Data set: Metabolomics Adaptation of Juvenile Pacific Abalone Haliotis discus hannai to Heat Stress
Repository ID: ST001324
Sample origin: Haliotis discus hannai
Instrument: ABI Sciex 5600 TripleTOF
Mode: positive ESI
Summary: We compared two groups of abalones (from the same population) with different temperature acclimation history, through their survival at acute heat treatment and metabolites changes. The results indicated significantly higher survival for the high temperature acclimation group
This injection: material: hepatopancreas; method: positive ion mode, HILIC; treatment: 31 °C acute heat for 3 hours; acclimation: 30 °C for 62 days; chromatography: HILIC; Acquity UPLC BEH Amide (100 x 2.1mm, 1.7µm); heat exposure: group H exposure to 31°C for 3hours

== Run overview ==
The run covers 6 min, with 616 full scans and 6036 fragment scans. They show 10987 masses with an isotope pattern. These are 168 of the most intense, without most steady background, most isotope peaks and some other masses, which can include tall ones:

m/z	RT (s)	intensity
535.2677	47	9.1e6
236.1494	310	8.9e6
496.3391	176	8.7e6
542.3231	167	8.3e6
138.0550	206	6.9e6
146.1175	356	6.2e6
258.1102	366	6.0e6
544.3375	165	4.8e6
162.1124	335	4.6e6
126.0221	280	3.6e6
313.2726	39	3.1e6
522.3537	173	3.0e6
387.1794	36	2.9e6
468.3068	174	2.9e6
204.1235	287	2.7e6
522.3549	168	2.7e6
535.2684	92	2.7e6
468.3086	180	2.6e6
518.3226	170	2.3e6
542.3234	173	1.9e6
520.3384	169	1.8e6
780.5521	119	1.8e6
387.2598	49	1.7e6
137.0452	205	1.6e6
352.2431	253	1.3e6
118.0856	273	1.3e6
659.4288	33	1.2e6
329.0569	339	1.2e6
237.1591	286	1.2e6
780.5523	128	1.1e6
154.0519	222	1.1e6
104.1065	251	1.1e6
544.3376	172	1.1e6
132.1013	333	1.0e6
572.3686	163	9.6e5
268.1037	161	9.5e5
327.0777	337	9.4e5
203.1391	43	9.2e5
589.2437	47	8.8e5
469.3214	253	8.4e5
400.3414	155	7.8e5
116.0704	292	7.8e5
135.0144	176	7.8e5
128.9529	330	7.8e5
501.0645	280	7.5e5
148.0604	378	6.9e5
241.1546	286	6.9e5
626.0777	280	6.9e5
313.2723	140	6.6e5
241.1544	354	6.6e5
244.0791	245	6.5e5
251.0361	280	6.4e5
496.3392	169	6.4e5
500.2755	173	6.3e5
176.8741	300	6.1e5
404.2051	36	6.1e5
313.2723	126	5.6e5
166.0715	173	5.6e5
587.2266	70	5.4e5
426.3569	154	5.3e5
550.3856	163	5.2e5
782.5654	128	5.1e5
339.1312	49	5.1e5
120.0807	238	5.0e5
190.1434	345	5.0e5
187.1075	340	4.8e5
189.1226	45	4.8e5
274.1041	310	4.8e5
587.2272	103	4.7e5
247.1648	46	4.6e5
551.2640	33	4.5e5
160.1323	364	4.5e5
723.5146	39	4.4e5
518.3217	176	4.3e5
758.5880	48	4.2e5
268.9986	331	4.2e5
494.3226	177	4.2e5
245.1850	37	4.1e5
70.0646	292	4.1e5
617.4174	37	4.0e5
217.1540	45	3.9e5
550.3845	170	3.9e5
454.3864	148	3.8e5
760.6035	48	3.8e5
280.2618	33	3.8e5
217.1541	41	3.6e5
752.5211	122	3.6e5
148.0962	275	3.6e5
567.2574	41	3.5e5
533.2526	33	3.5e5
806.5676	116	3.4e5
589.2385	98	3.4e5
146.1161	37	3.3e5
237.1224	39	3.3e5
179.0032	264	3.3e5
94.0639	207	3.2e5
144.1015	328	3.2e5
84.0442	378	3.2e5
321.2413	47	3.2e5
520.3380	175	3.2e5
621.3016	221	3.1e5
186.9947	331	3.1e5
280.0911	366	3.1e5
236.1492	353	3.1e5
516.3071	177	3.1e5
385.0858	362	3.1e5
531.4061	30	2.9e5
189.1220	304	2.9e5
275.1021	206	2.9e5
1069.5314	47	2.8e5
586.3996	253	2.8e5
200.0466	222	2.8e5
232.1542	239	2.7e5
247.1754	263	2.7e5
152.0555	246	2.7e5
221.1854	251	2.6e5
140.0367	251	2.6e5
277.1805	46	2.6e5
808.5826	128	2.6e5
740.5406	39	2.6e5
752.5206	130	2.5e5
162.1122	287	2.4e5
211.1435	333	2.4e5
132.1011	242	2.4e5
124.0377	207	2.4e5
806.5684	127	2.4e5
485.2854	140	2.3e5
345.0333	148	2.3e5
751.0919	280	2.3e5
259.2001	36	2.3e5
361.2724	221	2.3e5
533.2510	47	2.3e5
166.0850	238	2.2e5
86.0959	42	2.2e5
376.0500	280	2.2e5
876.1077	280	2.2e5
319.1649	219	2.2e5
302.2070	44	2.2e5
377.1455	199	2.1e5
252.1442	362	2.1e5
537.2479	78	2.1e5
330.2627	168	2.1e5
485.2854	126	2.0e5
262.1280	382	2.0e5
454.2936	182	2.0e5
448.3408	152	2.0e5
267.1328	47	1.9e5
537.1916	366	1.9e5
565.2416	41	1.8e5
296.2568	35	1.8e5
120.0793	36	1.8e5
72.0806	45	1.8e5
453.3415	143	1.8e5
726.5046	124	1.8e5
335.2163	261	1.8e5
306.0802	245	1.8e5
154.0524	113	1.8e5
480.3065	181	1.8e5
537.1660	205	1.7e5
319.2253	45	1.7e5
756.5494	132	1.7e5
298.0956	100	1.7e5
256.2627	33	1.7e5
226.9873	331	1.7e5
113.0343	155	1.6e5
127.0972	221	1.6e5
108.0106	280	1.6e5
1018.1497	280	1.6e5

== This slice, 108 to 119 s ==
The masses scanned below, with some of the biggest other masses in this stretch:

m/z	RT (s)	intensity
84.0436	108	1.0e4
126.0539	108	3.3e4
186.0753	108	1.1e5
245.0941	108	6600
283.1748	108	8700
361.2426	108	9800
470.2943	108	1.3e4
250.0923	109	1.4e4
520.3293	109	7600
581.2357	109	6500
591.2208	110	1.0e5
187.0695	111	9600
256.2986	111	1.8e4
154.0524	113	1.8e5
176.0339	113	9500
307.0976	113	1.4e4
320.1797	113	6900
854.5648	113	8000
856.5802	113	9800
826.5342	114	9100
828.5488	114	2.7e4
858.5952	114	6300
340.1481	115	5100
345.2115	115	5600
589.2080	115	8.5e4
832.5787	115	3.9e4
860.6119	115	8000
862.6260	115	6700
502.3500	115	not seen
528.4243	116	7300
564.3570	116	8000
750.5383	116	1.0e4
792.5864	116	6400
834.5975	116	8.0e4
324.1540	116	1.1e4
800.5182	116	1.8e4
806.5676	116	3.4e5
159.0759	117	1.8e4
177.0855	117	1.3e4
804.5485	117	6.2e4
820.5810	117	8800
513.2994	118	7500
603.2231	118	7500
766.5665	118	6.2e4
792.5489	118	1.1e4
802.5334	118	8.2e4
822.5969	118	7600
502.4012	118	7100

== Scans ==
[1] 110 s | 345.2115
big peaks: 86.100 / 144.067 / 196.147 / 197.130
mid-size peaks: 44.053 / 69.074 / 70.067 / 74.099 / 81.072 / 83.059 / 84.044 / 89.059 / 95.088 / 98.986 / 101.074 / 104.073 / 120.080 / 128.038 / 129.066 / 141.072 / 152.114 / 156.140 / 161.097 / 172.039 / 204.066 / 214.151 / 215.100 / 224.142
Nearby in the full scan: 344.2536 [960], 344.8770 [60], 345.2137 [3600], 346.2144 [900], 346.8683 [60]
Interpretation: Best ion formula, uncertain: C15H29N4O5+. The call may need more than this one scan. Estimated probability 0.79.
Peak assignments:
70.067: C4H8N+
81.072: C6H9+
84.044: C4H6NO+
95.088: C7H11+
104.073: C4H10NO2+
120.080: C8H10N+
129.066: C5H9N2O2+
141.072: C11H9+
144.067: C6H10NO3+
156.140: C9H18NO+
161.097: C11H13O+
197.130: C10H17N2O2+
224.142: C11H18N3O2+

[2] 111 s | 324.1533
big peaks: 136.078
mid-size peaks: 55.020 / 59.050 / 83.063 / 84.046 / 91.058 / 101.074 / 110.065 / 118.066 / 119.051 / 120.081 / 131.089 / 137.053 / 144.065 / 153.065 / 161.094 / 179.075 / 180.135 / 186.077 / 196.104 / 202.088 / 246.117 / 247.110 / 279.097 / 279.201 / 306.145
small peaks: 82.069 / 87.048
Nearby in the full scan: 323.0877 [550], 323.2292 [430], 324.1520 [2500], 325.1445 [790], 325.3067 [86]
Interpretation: Best ion formula, uncertain: C15H22N3O5+. The call may need more than this one scan. Estimated probability 0.61.
Peak assignments:
59.050: C3H7O+
84.046: C4H6NO+
118.066: C8H8N+
119.051: C8H7O+
120.081: C8H10N+
136.078: C8H10NO+
144.065: C6H10NO3+
161.094: C6H13N2O3+
186.077: C8H12NO4+
202.088: C12H12NO2+
246.117: C14H16NO3+ (CH6N2O2 lost)
247.110: C13H15N2O3+ (C2H7NO2 lost)
279.097: C13H15N2O5+ (C2H7N lost)
306.145: C15H20N3O4+ (H2O lost)

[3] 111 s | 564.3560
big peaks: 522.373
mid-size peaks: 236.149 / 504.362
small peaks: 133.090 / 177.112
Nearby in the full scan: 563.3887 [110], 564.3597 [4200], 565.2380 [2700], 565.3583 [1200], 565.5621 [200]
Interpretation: Best ion formula, uncertain: C24H54NO13+. This scan alone may not settle the call. Some main peaks are unassigned, so the spectrum may be mixed.

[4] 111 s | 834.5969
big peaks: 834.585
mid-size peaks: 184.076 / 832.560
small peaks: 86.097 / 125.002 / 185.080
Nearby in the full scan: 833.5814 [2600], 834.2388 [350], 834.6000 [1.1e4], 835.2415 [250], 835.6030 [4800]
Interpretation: [M+H]+ of PC 40:6, C48H84NO8P (rule-based lipid annotation).

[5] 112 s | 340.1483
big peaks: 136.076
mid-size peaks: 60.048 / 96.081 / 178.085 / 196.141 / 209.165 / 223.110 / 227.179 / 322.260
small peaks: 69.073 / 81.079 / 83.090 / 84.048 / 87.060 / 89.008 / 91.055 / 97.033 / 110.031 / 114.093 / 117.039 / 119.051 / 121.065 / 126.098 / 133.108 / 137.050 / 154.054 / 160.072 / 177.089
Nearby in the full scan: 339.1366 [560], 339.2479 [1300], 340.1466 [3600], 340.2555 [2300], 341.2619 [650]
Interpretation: Small ions: 91.055 C7H7+. Candidate ion formulas, none certain: C15H22N3O6+ 0.16. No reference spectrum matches.

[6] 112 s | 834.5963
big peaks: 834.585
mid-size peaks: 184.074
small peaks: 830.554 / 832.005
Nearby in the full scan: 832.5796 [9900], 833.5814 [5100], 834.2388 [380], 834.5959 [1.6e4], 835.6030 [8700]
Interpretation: Ion C48H85NO8P+, likely [M+H]+ of C48H84NO8P; structure open. Estimated probability 0.81. Likely class: Glycerophospholipids.
Peak assignments:
184.074: C5H15NO4P+

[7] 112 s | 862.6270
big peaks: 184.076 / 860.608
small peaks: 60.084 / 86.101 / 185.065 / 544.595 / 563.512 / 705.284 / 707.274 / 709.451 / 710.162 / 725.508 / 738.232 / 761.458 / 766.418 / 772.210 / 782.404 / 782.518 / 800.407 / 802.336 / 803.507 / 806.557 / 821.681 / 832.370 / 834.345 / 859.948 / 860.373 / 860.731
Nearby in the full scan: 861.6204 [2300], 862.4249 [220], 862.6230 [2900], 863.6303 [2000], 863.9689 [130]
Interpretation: PC 42:6, C50H88NO8P, [M+H]+; phosphatidylcholine by its class-specific fragments.

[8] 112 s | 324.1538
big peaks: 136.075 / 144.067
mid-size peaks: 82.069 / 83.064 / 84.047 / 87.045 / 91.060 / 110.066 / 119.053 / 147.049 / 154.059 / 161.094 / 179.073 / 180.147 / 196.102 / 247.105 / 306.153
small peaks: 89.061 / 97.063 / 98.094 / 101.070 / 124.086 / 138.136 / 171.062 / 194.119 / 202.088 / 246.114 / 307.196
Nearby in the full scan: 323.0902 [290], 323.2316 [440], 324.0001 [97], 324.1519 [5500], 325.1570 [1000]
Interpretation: Best ion formula, uncertain: C15H22N3O5+. The call may need more than this one scan. Estimated probability 0.72.
Peak assignments:
87.045: C4H7O2+
89.061: C4H9O2+
144.067: C6H10NO3+
161.094: C6H13N2O3+
179.073: C10H11O3+
194.119: C11H16NO2+
202.088: C12H12NO2+
246.114: C14H16NO3+ (CH6N2O2 lost)
Ranked candidates for C15H21N3O5 [M+H]+:
Ala-Ser-Phe, CC(N)C(=O)NC(CO)C(=O)NC(Cc1ccccc1)C(=O)O (0.09)
Ala-Phe-Ser, CC(N)C(=O)NC(Cc1ccccc1)C(=O)NC(CO)C(=O)O (0.03)
none of these (0.88)

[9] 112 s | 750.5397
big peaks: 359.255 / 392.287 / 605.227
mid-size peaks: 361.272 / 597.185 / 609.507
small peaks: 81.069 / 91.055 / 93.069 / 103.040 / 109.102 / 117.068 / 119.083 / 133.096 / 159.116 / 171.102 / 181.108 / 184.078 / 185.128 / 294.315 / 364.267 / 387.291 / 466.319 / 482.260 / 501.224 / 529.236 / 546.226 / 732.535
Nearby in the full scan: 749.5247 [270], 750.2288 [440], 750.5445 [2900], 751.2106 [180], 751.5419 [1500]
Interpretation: Best ion formula, uncertain: C43H77NO7P+. Estimated probability 0.85. Likely class: Glycerophospholipids.
Peak assignments:
91.055: C7H7+
109.102: C8H13+
184.078: C12H10NO+
387.291: C25H39O3+
609.507: C37H70O4P+
732.535: C43H75NO6P+ (H2O lost)

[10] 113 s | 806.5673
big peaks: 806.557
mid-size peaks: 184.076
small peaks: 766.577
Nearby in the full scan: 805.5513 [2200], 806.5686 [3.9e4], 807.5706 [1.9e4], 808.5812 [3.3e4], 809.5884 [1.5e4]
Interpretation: Ion C46H81NO8P+, likely [M+H]+ of C46H80NO8P; structure open. Estimated probability 0.81. Likely class: Glycerophospholipids.

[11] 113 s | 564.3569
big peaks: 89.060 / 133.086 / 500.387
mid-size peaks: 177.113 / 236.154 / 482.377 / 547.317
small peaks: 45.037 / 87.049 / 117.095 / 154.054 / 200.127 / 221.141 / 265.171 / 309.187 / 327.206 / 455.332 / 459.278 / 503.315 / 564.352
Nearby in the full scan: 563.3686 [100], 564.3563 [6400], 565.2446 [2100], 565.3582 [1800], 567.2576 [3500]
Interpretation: Best ion formula, uncertain: C24H54NO13+.

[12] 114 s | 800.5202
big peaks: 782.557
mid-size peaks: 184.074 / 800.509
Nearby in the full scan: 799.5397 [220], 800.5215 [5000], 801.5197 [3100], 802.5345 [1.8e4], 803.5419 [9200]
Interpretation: Ion formula C46H75NO8P+; adduct and structure open. This scan alone may not settle the call. Some main peaks are unassigned, so the spectrum may be mixed.

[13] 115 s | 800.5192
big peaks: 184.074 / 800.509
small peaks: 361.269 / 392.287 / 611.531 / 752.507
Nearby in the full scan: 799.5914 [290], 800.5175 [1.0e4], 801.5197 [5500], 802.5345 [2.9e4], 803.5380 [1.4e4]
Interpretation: PC 38:9, C46H74NO8P, [M+H]+; phosphatidylcholine by its class-specific fragments.
Peak assignments:
184.074: C5H15NO4P+

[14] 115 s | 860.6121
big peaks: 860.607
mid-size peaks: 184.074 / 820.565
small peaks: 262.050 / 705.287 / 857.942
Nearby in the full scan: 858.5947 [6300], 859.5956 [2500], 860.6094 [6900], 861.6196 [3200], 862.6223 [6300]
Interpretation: [M+H]+ of PC 42:7, C50H86NO8P (rule-based lipid annotation).
Peak assignments:
184.074: C5H15NO4P+

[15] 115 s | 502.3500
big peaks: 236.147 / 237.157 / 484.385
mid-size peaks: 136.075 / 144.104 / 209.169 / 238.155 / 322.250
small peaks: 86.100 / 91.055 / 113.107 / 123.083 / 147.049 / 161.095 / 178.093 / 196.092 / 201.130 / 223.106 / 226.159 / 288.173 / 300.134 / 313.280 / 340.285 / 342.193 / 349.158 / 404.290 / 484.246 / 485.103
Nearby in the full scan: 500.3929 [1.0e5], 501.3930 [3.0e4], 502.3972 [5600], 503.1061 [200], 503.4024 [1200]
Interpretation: Small ions: 113.107 C6H13N2+, 91.055 C7H7+. No confident formula. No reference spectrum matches.

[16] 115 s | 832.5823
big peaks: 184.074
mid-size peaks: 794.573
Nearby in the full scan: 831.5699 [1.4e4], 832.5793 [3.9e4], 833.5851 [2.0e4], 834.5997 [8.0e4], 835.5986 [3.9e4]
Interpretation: Probably PC 40:7, C48H82NO8P, as [M+H]+. Estimated probability 0.87.
Peak assignments:
184.074: C5H15NO4P+
794.573: C45H81NO8P+ (C3H2 lost)

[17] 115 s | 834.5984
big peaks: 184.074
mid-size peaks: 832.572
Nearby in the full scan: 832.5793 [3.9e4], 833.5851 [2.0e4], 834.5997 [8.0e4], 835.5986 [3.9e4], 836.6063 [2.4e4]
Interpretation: Probably PC 40:6, C48H84NO8P, as [M+H]+. Estimated probability 0.83.
Peak assignments:
184.074: C5H15NO4P+

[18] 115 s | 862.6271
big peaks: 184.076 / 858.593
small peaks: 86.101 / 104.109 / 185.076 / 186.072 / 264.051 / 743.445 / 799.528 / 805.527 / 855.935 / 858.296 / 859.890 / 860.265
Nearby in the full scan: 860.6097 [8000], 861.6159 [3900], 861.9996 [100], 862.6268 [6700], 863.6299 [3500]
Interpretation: Lipid: PC 42:6 (C50H88NO8P, [M+H]+). Only the total of carbons and double bonds is known.

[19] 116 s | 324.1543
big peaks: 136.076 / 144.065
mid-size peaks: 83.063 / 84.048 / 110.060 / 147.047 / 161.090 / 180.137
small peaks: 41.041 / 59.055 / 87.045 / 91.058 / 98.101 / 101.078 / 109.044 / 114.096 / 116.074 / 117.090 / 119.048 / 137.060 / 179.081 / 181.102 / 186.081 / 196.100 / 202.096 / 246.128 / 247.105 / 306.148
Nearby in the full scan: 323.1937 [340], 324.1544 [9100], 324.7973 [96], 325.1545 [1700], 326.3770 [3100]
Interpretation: Best ion formula, uncertain: C15H22N3O5+. The call may need more than this one scan. Estimated probability 0.70.
Peak assignments:
87.045: C4H7O2+
110.060: C6H8NO+
136.076: C8H10NO+
144.065: C6H10NO3+
196.100: C10H14NO3+
306.148: C15H20N3O4+ (H2O lost)
Ranked candidates for C15H21N3O5 [M+H]+:
Ala-Ser-Phe, CC(N)C(=O)NC(CO)C(=O)NC(Cc1ccccc1)C(=O)O (0.09)
Ala-Phe-Ser, CC(N)C(=O)NC(Cc1ccccc1)C(=O)NC(CO)C(=O)O (0.03)
none of these (0.88)

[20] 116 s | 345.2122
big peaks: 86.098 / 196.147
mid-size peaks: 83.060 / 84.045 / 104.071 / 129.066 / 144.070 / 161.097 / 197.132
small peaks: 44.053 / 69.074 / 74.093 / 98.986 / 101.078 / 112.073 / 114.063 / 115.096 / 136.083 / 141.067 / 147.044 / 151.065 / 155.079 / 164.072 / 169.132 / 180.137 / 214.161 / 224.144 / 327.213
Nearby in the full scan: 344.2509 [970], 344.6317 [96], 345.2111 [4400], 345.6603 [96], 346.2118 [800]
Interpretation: Best ion formula, uncertain: C15H29N4O5+. The call may need more than this one scan. Estimated probability 0.69.
Peak assignments:
83.060: C4H7N2+
84.045: C4H6NO+
86.098: C5H12N+
104.071: C4H10NO2+
129.066: C5H9N2O2+
141.067: C6H9N2O2+
161.097: C11H13O+
164.072: C9H10NO2+
180.137: C6H18N3O3+
196.147: C10H18N3O+

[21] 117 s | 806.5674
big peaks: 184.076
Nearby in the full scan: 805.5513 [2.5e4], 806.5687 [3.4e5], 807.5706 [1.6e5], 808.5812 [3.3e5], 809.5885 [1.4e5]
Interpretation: Ion C46H81NO8P+, likely [M+H]+ of C46H80NO8P; structure open. Estimated probability 0.86. Likely class: Glycerophospholipids.

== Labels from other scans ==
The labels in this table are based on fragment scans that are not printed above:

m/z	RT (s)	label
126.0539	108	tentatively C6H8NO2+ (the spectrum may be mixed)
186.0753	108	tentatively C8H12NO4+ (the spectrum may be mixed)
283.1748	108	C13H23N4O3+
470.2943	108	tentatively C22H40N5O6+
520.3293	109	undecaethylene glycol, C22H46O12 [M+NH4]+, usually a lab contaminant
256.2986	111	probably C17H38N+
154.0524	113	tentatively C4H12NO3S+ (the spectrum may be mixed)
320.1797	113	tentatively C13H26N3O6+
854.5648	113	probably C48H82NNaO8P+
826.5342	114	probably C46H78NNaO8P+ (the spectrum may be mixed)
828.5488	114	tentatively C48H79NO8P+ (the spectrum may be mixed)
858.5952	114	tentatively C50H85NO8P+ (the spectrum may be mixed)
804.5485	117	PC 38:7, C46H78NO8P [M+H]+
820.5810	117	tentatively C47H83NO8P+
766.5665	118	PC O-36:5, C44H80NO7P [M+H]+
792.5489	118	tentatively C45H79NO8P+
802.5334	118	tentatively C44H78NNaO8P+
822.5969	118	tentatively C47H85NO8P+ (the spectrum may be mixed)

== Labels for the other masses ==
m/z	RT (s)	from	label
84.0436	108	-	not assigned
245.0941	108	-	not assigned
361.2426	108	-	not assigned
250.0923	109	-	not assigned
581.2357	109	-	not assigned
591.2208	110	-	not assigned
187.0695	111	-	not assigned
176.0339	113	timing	probably [M+Na]+ of the molecule that gives 154.0524 (tentatively C4H11NO3S)
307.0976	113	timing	probably [2M+H]+ of the molecule that gives 154.0524 (tentatively C4H11NO3S)
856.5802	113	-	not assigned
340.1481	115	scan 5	not assigned
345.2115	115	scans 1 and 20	tentatively C15H29N4O5+
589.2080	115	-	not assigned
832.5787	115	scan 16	likely PC 40:7, C48H82NO8P [M+H]+
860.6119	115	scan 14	PC 42:7, C50H86NO8P [M+H]+
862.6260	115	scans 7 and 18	PC 42:6, C50H88NO8P [M+H]+
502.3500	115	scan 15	not assigned
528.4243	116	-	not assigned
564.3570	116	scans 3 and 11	tentatively C24H54NO13+ (the spectrum may be mixed)
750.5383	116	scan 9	tentatively C43H77NO7P+
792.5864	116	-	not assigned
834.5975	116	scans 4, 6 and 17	PC 40:6, C48H84NO8P [M+H]+
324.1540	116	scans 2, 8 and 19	tentatively C15H22N3O5+
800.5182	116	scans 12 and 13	PC 38:9, C46H74NO8P [M+H]+
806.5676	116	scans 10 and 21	probably C46H80NO8P [M+H]+
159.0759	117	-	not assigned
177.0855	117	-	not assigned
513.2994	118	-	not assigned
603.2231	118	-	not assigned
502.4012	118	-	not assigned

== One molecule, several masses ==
- At 113 s, 3 masses probably come from one molecule, C4H11NO3S: 154.0524 [M+H]+, 176.0339 [M+Na]+ and 307.0976 [2M+H]+.